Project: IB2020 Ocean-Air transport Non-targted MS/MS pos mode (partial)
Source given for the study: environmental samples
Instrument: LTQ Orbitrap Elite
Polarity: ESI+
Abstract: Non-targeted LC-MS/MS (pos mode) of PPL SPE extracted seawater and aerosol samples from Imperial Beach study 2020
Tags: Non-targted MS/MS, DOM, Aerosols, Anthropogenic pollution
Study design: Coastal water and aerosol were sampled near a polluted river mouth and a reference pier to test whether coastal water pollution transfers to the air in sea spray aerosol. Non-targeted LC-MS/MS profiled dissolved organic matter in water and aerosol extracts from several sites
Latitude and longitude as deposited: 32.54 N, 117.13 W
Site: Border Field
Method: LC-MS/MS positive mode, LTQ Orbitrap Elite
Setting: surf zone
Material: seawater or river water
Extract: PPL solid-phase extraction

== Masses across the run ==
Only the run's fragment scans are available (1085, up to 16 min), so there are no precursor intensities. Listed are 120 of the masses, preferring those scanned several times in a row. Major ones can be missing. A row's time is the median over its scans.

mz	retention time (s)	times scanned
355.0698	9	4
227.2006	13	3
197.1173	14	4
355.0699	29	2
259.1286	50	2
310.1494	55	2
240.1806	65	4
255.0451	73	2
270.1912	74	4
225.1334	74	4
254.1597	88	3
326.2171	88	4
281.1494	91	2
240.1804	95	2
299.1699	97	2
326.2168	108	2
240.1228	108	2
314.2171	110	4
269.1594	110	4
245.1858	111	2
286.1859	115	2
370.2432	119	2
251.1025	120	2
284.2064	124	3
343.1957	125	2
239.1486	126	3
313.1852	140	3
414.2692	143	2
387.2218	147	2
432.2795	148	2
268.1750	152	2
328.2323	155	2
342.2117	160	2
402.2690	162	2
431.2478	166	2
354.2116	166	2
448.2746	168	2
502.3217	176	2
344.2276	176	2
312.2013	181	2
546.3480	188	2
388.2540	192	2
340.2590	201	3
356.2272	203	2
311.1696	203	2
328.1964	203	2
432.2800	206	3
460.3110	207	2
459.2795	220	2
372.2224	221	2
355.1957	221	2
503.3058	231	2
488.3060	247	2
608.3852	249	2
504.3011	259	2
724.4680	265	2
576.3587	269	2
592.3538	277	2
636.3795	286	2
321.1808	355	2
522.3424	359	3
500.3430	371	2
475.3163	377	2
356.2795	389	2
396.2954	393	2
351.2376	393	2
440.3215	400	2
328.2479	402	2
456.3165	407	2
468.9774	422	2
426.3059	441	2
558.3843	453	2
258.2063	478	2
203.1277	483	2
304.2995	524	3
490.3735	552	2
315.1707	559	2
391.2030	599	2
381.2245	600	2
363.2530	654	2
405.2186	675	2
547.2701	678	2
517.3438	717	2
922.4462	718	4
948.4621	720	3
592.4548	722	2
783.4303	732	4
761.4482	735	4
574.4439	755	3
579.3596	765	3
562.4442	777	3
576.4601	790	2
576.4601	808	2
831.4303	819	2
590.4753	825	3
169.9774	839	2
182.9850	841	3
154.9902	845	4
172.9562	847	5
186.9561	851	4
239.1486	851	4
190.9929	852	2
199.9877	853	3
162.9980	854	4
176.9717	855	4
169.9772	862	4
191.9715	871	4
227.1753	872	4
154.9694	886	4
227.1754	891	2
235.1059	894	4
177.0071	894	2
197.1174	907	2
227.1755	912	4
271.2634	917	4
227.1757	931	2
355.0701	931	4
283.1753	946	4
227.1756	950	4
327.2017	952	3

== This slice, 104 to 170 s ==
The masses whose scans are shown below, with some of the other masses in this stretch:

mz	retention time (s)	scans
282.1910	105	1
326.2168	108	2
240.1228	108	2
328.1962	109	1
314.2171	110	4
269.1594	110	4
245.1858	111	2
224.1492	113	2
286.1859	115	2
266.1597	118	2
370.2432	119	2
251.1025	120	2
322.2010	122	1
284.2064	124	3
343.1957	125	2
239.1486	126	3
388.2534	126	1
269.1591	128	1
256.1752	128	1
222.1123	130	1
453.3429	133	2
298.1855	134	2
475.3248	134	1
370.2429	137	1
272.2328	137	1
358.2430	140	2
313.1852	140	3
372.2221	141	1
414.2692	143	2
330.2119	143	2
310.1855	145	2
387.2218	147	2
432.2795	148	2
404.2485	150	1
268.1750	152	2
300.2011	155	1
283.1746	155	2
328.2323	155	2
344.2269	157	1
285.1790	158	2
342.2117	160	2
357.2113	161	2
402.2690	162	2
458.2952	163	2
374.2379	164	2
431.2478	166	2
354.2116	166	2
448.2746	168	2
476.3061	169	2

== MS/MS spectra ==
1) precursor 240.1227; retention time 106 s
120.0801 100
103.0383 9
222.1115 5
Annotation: The ion is C12H18NO4+.
Fragment ions:
  m/z 103.0383 C4H7O3+
  m/z 120.0801 C8H10N+
  m/z 222.1115 C12H16NO3+

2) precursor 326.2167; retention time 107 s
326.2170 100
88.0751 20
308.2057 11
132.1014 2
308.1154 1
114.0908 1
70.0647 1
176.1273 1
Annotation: C14H32NO7+; most likely C14H31NO7 as [M+H]+. No structure assigned.
Fragment ions:
  m/z 70.0647 C4H8N+
  m/z 88.0751 C4H10NO+
  m/z 114.0908 C6H12NO+
  m/z 132.1014 C6H14NO2+
  m/z 176.1273 C8H18NO3+
  m/z 308.2057 C14H30NO6+
  m/z 326.2170 C14H32NO7+ (precursor)
Ranked candidates for C14H31NO7 [M+H]+:
  OCCNCCOCCOCCOCCOCCOCCO, p=49%
  OCCOCCOCCOCCOCCN(CCO)CCO (in silico), p=4%
  something else, p=47%

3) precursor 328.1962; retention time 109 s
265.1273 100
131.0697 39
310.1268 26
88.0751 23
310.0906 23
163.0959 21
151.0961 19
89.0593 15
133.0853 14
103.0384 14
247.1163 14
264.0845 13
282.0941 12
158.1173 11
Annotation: Best ion formula, uncertain: C13H30NO8+.
Fragment ions:
  m/z 89.0593 C4H9O2+
  m/z 103.0384 C4H7O3+
  m/z 131.0697 C6H11O3+
  m/z 133.0853 C6H13O3+
  m/z 151.0961 C6H15O4+
  m/z 158.1173 C8H16NO2+
  m/z 163.0959 C7H15O4+
  m/z 247.1163 C11H19O6+
  m/z 265.1273 C11H21O7+

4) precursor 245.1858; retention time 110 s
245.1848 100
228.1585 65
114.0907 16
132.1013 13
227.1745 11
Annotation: [M+H]+ of C12H24N2O3, probably N-(6-aminohexanoyl)-6-aminohexanoic acid, NCCCCCC(=O)NCCCCCC(=O)O.
Fragment ions:
  m/z 114.0907 C6H12NO+ (*C(=O)CCCCCN)
  m/z 132.1013 C6H14NO2+ (*NCCCCCC(=O)O)
  m/z 227.1745 C12H23N2O2+
  m/z 228.1585 C12H22NO3+
  m/z 245.1848 C12H25N2O3+ (precursor)
Ranked candidates for C12H24N2O3 [M+H]+:
  N-(6-aminohexanoyl)-6-aminohexanoic acid, NCCCCCC(=O)NCCCCCC(=O)O, p=73%
  something else, p=27%

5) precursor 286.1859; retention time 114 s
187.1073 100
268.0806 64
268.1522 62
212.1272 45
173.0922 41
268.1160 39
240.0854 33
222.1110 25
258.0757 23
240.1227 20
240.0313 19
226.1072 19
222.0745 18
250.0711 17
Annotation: No annotation.

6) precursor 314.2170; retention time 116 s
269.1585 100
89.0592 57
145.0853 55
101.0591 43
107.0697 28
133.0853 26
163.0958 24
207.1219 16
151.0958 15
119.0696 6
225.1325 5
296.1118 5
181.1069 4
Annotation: C13H32NO7+; most likely C13H28O7 as [M+NH4]+. No structure assigned.
Fragment ions:
  m/z 89.0592 C4H9O2+
  m/z 101.0591 C5H9O2+
  m/z 107.0697 C4H11O3+
  m/z 119.0696 C5H11O3+
  m/z 133.0853 C6H13O3+
  m/z 145.0853 C7H13O3+
  m/z 151.0958 C6H15O4+
  m/z 163.0958 C7H15O4+
  m/z 181.1069 C7H17O5+
  m/z 225.1325 C9H21O6+
  m/z 269.1585 C11H25O7+

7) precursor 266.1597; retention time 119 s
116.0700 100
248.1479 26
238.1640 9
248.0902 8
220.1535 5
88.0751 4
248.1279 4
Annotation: C11H24NO6+; most likely C11H23NO6 as [M+H]+. No structure assigned.
Fragment ions:
  m/z 88.0751 C4H10NO+
  m/z 116.0700 C5H10NO2+
  m/z 220.1535 C10H22NO4+
  m/z 238.1640 C10H24NO5+
  m/z 248.1479 C11H22NO5+

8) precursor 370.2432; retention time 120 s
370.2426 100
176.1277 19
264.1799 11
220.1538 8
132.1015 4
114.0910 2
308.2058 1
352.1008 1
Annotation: C16H36NO8+; most likely C16H35NO8 as [M+H]+. No structure assigned.
Fragment ions:
  m/z 114.0910 C6H12NO+
  m/z 132.1015 C6H14NO2+
  m/z 176.1277 C8H18NO3+
  m/z 220.1538 C10H22NO4+
  m/z 264.1799 C12H26NO5+
  m/z 308.2058 C14H30NO6+
  m/z 370.2426 C16H36NO8+ (precursor)

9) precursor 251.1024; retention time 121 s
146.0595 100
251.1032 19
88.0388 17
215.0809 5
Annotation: C12H15N2O4+; most likely C12H14N2O4 as [M+H]+. No structure assigned.
Fragment ions:
  m/z 88.0388 C3H6NO2+
  m/z 146.0595 C9H8NO+
  m/z 215.0809 C12H11N2O2+
  m/z 251.1032 C12H15N2O4+ (precursor)
Ranked candidates for C12H14N2O4 [M+H]+:
  COC(=O)C(N)CC1(O)C(=O)Nc2ccccc21 (in silico), p=10%
  something else, p=90%

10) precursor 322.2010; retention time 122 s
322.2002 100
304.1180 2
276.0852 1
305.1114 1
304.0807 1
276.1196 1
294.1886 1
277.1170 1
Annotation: Best ion formula, uncertain: C18H28NO4+. The call may need more than this one scan.

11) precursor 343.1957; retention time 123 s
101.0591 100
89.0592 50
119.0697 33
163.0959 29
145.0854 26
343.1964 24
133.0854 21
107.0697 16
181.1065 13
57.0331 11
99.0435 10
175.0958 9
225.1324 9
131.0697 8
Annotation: C14H31O9+; most likely C14H30O9 as [M+H]+. No structure assigned.
Fragment ions:
  m/z 57.0331 C3H5O+
  m/z 89.0592 C4H9O2+
  m/z 99.0435 C5H7O2+
  m/z 101.0591 C5H9O2+
  m/z 107.0697 C4H11O3+
  m/z 119.0697 C5H11O3+
  m/z 131.0697 C6H11O3+
  m/z 133.0854 C6H13O3+
  m/z 145.0854 C7H13O3+
  m/z 163.0959 C7H15O4+
  m/z 175.0958 C8H15O4+
  m/z 181.1065 C7H17O5+
  m/z 225.1324 C9H21O6+
  m/z 343.1964 C14H31O9+ (precursor)

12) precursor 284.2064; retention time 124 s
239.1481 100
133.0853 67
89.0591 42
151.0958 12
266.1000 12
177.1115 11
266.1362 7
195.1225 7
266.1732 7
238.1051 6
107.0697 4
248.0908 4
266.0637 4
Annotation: C12H30NO6+; most likely C12H26O6 as [M+NH4]+. No structure assigned.
Fragment ions:
  m/z 89.0591 C4H9O2+
  m/z 107.0697 C4H11O3+
  m/z 133.0853 C6H13O3+
  m/z 151.0958 C6H15O4+
  m/z 195.1225 C8H19O5+
  m/z 239.1481 C10H23O6+
Ranked candidates for C12H26O6 [M+NH4]+:
  3,6,9,12,15-Pentaoxaheptadecan-1-ol, CCOCCOCCOCCOCCOCCO, p=41%
  something else, p=59%

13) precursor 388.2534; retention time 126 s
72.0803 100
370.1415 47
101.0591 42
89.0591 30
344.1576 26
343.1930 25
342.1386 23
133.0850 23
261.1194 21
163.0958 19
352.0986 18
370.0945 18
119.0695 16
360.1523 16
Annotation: Best ion formula, uncertain: C16H38NO9+.

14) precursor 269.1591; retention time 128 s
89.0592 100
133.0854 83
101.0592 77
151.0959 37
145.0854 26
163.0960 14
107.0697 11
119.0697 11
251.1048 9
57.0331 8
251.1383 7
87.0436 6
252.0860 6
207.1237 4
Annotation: Formula candidates: C11H25O7+ 0.77. Top candidate: [M+H]+ of C11H24O7. Under C11H25O7+: fragments: 163.0960 C7H15O4+, 151.0959 C6H15O4+, 145.0854 C7H13O3+, 133.0854 C6H13O3+, 119.0697 C5H11O3+, 107.0697 C4H11O3+, 101.0592 C5H9O2+, 89.0592 C4H9O2+, 87.0436 C4H7O2+, 57.0331 C3H5O+.

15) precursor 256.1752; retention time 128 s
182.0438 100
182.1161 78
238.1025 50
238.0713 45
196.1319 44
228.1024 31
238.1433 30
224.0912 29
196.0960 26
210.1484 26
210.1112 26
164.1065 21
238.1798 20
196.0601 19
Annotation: Best ion formula, uncertain: C10H26NO6+. Another ion of the same compound would help confirm this.

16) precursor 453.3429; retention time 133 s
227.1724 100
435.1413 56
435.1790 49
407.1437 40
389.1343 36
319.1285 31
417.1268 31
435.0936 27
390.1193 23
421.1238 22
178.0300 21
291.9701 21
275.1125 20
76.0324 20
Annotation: Best ion formula, uncertain: C24H45N4O4+. This scan alone may not settle the call.

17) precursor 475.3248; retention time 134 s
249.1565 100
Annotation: Best ion formula, uncertain: C24H44N4NaO4+. Another ion of the same compound would help confirm this.
Fragment ions:
  m/z 249.1565 C12H22N2NaO2+

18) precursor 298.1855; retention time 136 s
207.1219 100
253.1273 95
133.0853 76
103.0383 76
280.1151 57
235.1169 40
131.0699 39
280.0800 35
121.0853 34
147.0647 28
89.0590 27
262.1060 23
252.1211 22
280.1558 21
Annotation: C12H28NO7+; most likely C12H24O7 as [M+NH4]+. No structure assigned.
Fragment ions:
  m/z 89.0590 C4H9O2+
  m/z 103.0383 C4H7O3+
  m/z 121.0853 C5H13O3+
  m/z 131.0699 C6H11O3+
  m/z 133.0853 C6H13O3+
  m/z 147.0647 C6H11O4+
  m/z 207.1219 C9H19O5+
  m/z 235.1169 C10H19O6+
  m/z 253.1273 C10H21O7+
Ranked candidates for C12H24O7 [M+NH4]+:
  CCOC(=O)COCCOCCOCCOCCO, p=26%
  something else, p=74%

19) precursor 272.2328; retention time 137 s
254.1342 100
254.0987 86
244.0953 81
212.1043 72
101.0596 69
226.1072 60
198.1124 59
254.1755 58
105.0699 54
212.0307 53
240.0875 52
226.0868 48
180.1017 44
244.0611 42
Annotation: Best ion formula, uncertain: C14H30N3O2+. This scan alone may not settle the call.

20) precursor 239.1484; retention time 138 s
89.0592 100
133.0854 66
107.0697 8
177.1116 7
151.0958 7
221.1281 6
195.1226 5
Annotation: The ion is C10H23O6+. May be an in-source fragment.
Fragment ions:
  m/z 89.0592 C4H9O2+
  m/z 107.0697 C4H11O3+
  m/z 133.0854 C6H13O3+
  m/z 151.0958 C6H15O4+
  m/z 177.1116 C8H17O4+
  m/z 195.1226 C8H19O5+

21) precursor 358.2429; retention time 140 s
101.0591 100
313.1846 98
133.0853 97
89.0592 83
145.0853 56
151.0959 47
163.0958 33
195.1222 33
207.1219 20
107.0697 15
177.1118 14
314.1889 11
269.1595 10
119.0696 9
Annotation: C15H36NO8+; most likely C15H32O8 as [M+NH4]+. No structure assigned.
Fragment ions:
  m/z 89.0592 C4H9O2+
  m/z 101.0591 C5H9O2+
  m/z 107.0697 C4H11O3+
  m/z 119.0696 C5H11O3+
  m/z 133.0853 C6H13O3+
  m/z 145.0853 C7H13O3+
  m/z 151.0959 C6H15O4+
  m/z 163.0958 C7H15O4+
  m/z 177.1118 C8H17O4+
  m/z 195.1222 C8H19O5+
  m/z 313.1846 C13H29O8+

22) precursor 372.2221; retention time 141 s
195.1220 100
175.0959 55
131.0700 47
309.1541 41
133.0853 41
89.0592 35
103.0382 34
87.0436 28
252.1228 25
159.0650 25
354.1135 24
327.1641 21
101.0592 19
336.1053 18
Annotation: [M+NH4]+ of C15H30O9; best candidate, uncertain: O=C(O)CCOCCOCCOCCOCCOCCOCCO. This scan alone may not settle the call.
Fragment ions:
  m/z 87.0436 C4H7O2+
  m/z 89.0592 C4H9O2+
  m/z 101.0592 C5H9O2+
  m/z 103.0382 C4H7O3+
  m/z 131.0700 C6H11O3+
  m/z 133.0853 C6H13O3+
  m/z 159.0650 C7H11O4+
  m/z 175.0959 C8H15O4+
  m/z 195.1220 C8H19O5+
  m/z 327.1641 C13H27O9+
Ranked candidates for C15H30O9 [M+NH4]+:
  O=C(O)CCOCCOCCOCCOCCOCCOCCO, p=66%
  something else, p=34%

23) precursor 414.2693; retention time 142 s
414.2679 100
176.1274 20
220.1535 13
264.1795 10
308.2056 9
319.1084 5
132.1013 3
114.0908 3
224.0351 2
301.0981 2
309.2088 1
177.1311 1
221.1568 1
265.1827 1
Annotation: C18H40NO9+; most likely C18H39NO9 as [M+H]+. No structure assigned.
Fragment ions:
  m/z 114.0908 C6H12NO+
  m/z 132.1013 C6H14NO2+
  m/z 176.1274 C8H18NO3+
  m/z 220.1535 C10H22NO4+
  m/z 264.1795 C12H26NO5+
  m/z 308.2056 C14H30NO6+
  m/z 414.2679 C18H40NO9+ (precursor)
Ranked candidates for C18H39NO9 [M+H]+:
  OCCOCCOCCNCCOCCOCCOCCOCCOCCO, p=19%
  OCCOCCOCCN(CCOCCOCCO)CCOCCOCCO, p=11%
  OCCOCCOCCOCCOCCN(CCOCCO)CCOCCO (in silico), p=3%
  something else, p=67%

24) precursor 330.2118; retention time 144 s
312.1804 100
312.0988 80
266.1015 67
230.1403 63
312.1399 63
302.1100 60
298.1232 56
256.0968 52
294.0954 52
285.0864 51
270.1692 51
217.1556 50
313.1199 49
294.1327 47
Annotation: Best ion formula, uncertain: C13H32NO8+. Another ion of the same compound would help confirm this.

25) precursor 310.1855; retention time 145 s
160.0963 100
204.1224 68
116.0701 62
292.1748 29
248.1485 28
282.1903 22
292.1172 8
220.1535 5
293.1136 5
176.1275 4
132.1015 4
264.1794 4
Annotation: C13H28NO7+; most likely C13H27NO7 as [M+H]+. No structure assigned.
Fragment ions:
  m/z 116.0701 C5H10NO2+
  m/z 132.1015 C6H14NO2+
  m/z 160.0963 C7H14NO3+
  m/z 176.1275 C8H18NO3+
  m/z 204.1224 C9H18NO4+
  m/z 220.1535 C10H22NO4+
  m/z 248.1485 C11H22NO5+
  m/z 264.1794 C12H26NO5+
  m/z 282.1903 C12H28NO6+
  m/z 292.1748 C13H26NO6+

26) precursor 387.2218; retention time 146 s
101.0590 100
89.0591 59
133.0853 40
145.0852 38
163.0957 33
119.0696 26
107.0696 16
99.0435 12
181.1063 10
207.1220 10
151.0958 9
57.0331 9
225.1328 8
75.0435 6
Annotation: C16H35O10+; most likely C16H34O10 as [M+H]+. No structure assigned.
Fragment ions:
  m/z 57.0331 C3H5O+
  m/z 75.0435 C3H7O2+
  m/z 89.0591 C4H9O2+
  m/z 99.0435 C5H7O2+
  m/z 101.0590 C5H9O2+
  m/z 107.0696 C4H11O3+
  m/z 119.0696 C5H11O3+
  m/z 133.0853 C6H13O3+
  m/z 145.0852 C7H13O3+
  m/z 151.0958 C6H15O4+
  m/z 163.0957 C7H15O4+
  m/z 181.1063 C7H17O5+
  m/z 207.1220 C9H19O5+
  m/z 225.1328 C9H21O6+
Ranked candidates for C16H34O10 [M+H]+:
  OCCOCCOCC(O)COCCOCC(O)COCCOCCO (in silico), p=11%
  OCCOCC(COCCOCC(COCCO)OCCO)OCCO, p=5%
  something else, p=84%

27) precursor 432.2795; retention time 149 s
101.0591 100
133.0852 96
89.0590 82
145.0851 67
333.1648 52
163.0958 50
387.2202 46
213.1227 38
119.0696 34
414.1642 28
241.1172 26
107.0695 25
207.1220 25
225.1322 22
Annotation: C18H42NO10+; most likely C18H38O10 as [M+NH4]+. No structure assigned.
Fragment ions:
  m/z 89.0590 C4H9O2+
  m/z 101.0591 C5H9O2+
  m/z 107.0695 C4H11O3+
  m/z 119.0696 C5H11O3+
  m/z 133.0852 C6H13O3+
  m/z 145.0851 C7H13O3+
  m/z 163.0958 C7H15O4+
  m/z 207.1220 C9H19O5+
  m/z 225.1322 C9H21O6+
  m/z 387.2202 C16H35O10+

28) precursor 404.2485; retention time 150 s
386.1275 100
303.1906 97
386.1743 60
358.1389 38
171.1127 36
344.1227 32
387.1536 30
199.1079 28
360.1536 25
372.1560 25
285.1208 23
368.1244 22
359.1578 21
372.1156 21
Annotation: Best ion formula, uncertain: C16H38NO10+. Another ion of the same compound would help confirm this.

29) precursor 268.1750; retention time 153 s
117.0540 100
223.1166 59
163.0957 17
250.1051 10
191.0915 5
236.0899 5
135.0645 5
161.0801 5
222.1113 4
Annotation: C11H26NO6+; most likely C11H22O6 as [M+NH4]+. No structure assigned.
Fragment ions:
  m/z 117.0540 C5H9O3+
  m/z 135.0645 C5H11O4+
  m/z 163.0957 C7H15O4+
  m/z 191.0915 C8H15O5+
  m/z 223.1166 C9H19O6+
Ranked candidates for C11H22O6 [M+NH4]+:
  methyl 2-[2-[2-(2-ethoxyethoxy)ethoxy]ethoxy]acetate, CCOCCOCCOCCOCC(=O)OC, p=11%
  something else, p=89%

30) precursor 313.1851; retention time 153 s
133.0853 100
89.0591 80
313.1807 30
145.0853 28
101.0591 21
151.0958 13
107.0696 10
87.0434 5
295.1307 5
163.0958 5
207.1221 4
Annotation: C13H29O8+; most likely C13H28O8 as [M+H]+. No structure assigned. Class: Glycerolipids.
Fragment ions:
  m/z 87.0434 C4H7O2+
  m/z 89.0591 C4H9O2+
  m/z 101.0591 C5H9O2+
  m/z 107.0696 C4H11O3+
  m/z 133.0853 C6H13O3+
  m/z 145.0853 C7H13O3+
  m/z 151.0958 C6H15O4+
  m/z 163.0958 C7H15O4+
  m/z 207.1221 C9H19O5+
  m/z 313.1807 C13H29O8+ (precursor)

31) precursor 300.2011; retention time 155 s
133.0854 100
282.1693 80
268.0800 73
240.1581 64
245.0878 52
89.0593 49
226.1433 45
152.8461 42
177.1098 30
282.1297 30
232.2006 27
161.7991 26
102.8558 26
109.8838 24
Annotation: Best ion formula, uncertain: C12H30NO7+. This scan alone may not settle the call.

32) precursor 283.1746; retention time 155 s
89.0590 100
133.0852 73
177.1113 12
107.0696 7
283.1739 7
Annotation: Hexaethylene glycol, C12H26O7, [M+H]+, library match (level 2). SMILES OCCOCCOCCOCCOCCOCCO.
Fragment ions:
  m/z 89.0590 C4H9O2+ (*CCOCCO)
  m/z 133.0852 C6H13O3+ (*CCOCCOCCO)
  m/z 177.1113 C8H17O4+ (*CCOCCOCCOCCO)
  m/z 283.1739 C12H27O7+ (precursor)

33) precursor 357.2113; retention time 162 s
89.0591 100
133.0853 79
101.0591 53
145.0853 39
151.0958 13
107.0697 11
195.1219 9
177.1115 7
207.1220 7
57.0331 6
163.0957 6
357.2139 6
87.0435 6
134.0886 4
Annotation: C15H33O9+; most likely C15H32O9 as [M+H]+. No structure assigned.
Fragment ions:
  m/z 57.0331 C3H5O+
  m/z 87.0435 C4H7O2+
  m/z 89.0591 C4H9O2+
  m/z 101.0591 C5H9O2+
  m/z 107.0697 C4H11O3+
  m/z 133.0853 C6H13O3+
  m/z 145.0853 C7H13O3+
  m/z 151.0958 C6H15O4+
  m/z 163.0957 C7H15O4+
  m/z 177.1115 C8H17O4+
  m/z 195.1219 C8H19O5+
  m/z 207.1220 C9H19O5+
  m/z 357.2139 C15H33O9+ (precursor)
Ranked candidates for C15H32O9 [M+H]+:
  1,3-bis[2-[2-(2-hydroxyethoxy)ethoxy]ethoxy]propan-2-ol, OCCOCCOCCOCC(O)COCCOCCOCCO, p=10%
  OCCOCCOCCOCCOCC(O)COCCOCCO (in silico), p=7%
  something else, p=83%

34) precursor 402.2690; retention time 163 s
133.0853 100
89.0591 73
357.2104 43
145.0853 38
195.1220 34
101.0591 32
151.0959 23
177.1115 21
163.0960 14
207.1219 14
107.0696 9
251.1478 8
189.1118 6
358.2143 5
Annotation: C17H40NO9+; most likely C17H36O9 as [M+NH4]+. No structure assigned.
Fragment ions:
  m/z 89.0591 C4H9O2+
  m/z 101.0591 C5H9O2+
  m/z 107.0696 C4H11O3+
  m/z 133.0853 C6H13O3+
  m/z 145.0853 C7H13O3+
  m/z 151.0959 C6H15O4+
  m/z 163.0960 C7H15O4+
  m/z 177.1115 C8H17O4+
  m/z 189.1118 C9H17O4+
  m/z 195.1220 C8H19O5+
  m/z 207.1219 C9H19O5+
  m/z 357.2104 C15H33O9+

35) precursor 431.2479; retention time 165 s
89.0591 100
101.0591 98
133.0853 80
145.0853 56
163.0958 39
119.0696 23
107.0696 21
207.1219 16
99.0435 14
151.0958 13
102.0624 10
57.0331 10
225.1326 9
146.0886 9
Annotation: C18H39O11+; most likely C18H38O11 as [M+H]+. No structure assigned. Class: Organooxygen compounds.
Fragment ions:
  m/z 57.0331 C3H5O+
  m/z 89.0591 C4H9O2+
  m/z 99.0435 C5H7O2+
  m/z 101.0591 C5H9O2+
  m/z 107.0696 C4H11O3+
  m/z 119.0696 C5H11O3+
  m/z 133.0853 C6H13O3+
  m/z 145.0853 C7H13O3+
  m/z 151.0958 C6H15O4+
  m/z 163.0958 C7H15O4+
  m/z 207.1219 C9H19O5+
  m/z 225.1326 C9H21O6+

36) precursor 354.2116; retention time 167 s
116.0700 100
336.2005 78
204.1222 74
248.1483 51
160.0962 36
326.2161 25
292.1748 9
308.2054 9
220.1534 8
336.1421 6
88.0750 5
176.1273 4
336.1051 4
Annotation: C15H32NO8+; most likely C15H31NO8 as [M+H]+. No structure assigned.
Fragment ions:
  m/z 88.0750 C4H10NO+
  m/z 116.0700 C5H10NO2+
  m/z 160.0962 C7H14NO3+
  m/z 176.1273 C8H18NO3+
  m/z 204.1222 C9H18NO4+
  m/z 220.1534 C10H22NO4+
  m/z 248.1483 C11H22NO5+
  m/z 292.1748 C13H26NO6+
  m/z 308.2054 C14H30NO6+
  m/z 326.2161 C14H32NO7+
  m/z 336.2005 C15H30NO7+

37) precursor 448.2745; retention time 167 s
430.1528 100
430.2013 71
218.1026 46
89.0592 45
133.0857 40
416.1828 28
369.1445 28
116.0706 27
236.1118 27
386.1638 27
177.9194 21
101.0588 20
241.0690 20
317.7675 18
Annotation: The ion is C18H42NO11+. This scan alone may not settle the call.

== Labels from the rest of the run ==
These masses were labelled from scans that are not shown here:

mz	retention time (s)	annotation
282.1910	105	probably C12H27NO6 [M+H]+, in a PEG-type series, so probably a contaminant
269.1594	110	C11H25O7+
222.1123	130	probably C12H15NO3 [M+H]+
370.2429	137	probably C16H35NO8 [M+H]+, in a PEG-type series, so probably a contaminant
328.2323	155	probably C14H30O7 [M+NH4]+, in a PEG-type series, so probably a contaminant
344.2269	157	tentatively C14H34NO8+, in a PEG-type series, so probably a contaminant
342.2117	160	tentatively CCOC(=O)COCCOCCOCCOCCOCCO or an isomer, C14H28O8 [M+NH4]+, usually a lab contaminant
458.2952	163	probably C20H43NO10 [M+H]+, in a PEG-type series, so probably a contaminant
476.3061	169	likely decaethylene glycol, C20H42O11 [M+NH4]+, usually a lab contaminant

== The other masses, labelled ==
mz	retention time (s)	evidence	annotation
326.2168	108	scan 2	probably C14H31NO7 [M+H]+, in a PEG-type series, so probably a contaminant
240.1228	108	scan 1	C12H18NO4+
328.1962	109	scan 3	tentatively C13H30NO8+
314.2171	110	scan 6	probably C13H28O7 [M+NH4]+
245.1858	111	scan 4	likely N-(6-aminohexanoyl)-6-aminohexanoic acid, C12H24N2O3 [M+H]+, usually a lab contaminant
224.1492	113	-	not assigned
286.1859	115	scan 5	not assigned
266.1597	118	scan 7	probably C11H23NO6 [M+H]+, in a PEG-type series, so probably a contaminant
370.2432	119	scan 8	probably C16H35NO8 [M+H]+, in a PEG-type series, so probably a contaminant
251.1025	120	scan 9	probably C12H14N2O4 [M+H]+
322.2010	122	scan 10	tentatively C18H28NO4+
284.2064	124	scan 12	probably C12H26O6 [M+NH4]+, in a PEG-type series, so probably a contaminant
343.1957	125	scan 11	probably C14H30O9 [M+H]+
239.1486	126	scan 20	C10H23O6+, in a PEG-type series, so probably a contaminant
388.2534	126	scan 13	tentatively C16H38NO9+, in a PEG-type series, so probably a contaminant
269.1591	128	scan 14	not assigned
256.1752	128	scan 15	tentatively C10H26NO6+, in a PEG-type series, so probably a contaminant
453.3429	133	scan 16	tentatively C24H45N4O4+
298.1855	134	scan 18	probably C12H24O7 [M+NH4]+, in a PEG-type series, so probably a contaminant
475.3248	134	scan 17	tentatively C24H44N4NaO4+
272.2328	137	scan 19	tentatively C14H30N3O2+
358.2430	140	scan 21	probably C15H32O8 [M+NH4]+
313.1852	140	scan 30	probably C13H28O8 [M+H]+
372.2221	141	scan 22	tentatively O=C(O)CCOCCOCCOCCOCCOCCOCCO, C15H30O9 [M+NH4]+, usually a lab contaminant
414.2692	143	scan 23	probably C18H39NO9 [M+H]+, in a PEG-type series, so probably a contaminant
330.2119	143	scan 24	tentatively C13H32NO8+
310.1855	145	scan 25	probably C13H27NO7 [M+H]+, in a PEG-type series, so probably a contaminant
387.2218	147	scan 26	probably C16H34O10 [M+H]+
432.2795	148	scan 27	probably C18H38O10 [M+NH4]+, in a PEG-type series, so probably a contaminant
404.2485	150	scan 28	tentatively C16H38NO10+
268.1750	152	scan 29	probably C11H22O6 [M+NH4]+, in a PEG-type series, so probably a contaminant
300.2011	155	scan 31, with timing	probably [M+NH4]+ of the molecule that gives 283.1746 (putatively Hexaethylene glycol), usually a lab contaminant
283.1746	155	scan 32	putatively Hexaethylene glycol, C12H26O7 [M+H]+, usually a lab contaminant
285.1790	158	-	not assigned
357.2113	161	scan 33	probably C15H32O9 [M+H]+
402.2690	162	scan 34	probably C17H36O9 [M+NH4]+
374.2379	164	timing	probably [M+NH4]+ of the molecule that gives 357.2113 (C15H32O9)
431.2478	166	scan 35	probably C18H38O11 [M+H]+
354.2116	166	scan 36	probably C15H31NO8 [M+H]+, in a PEG-type series, so probably a contaminant
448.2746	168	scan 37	probably C18H42NO11+

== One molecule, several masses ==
- At 155 s, 2 masses probably come from one molecule, putatively Hexaethylene glycol (C12H26O7), usually a lab contaminant: 283.1746 [M+H]+ and 300.2011 [M+NH4]+.
- At 161 s, 2 masses probably come from one molecule, C15H32O9: 357.2113 [M+H]+ and 374.2379 [M+NH4]+.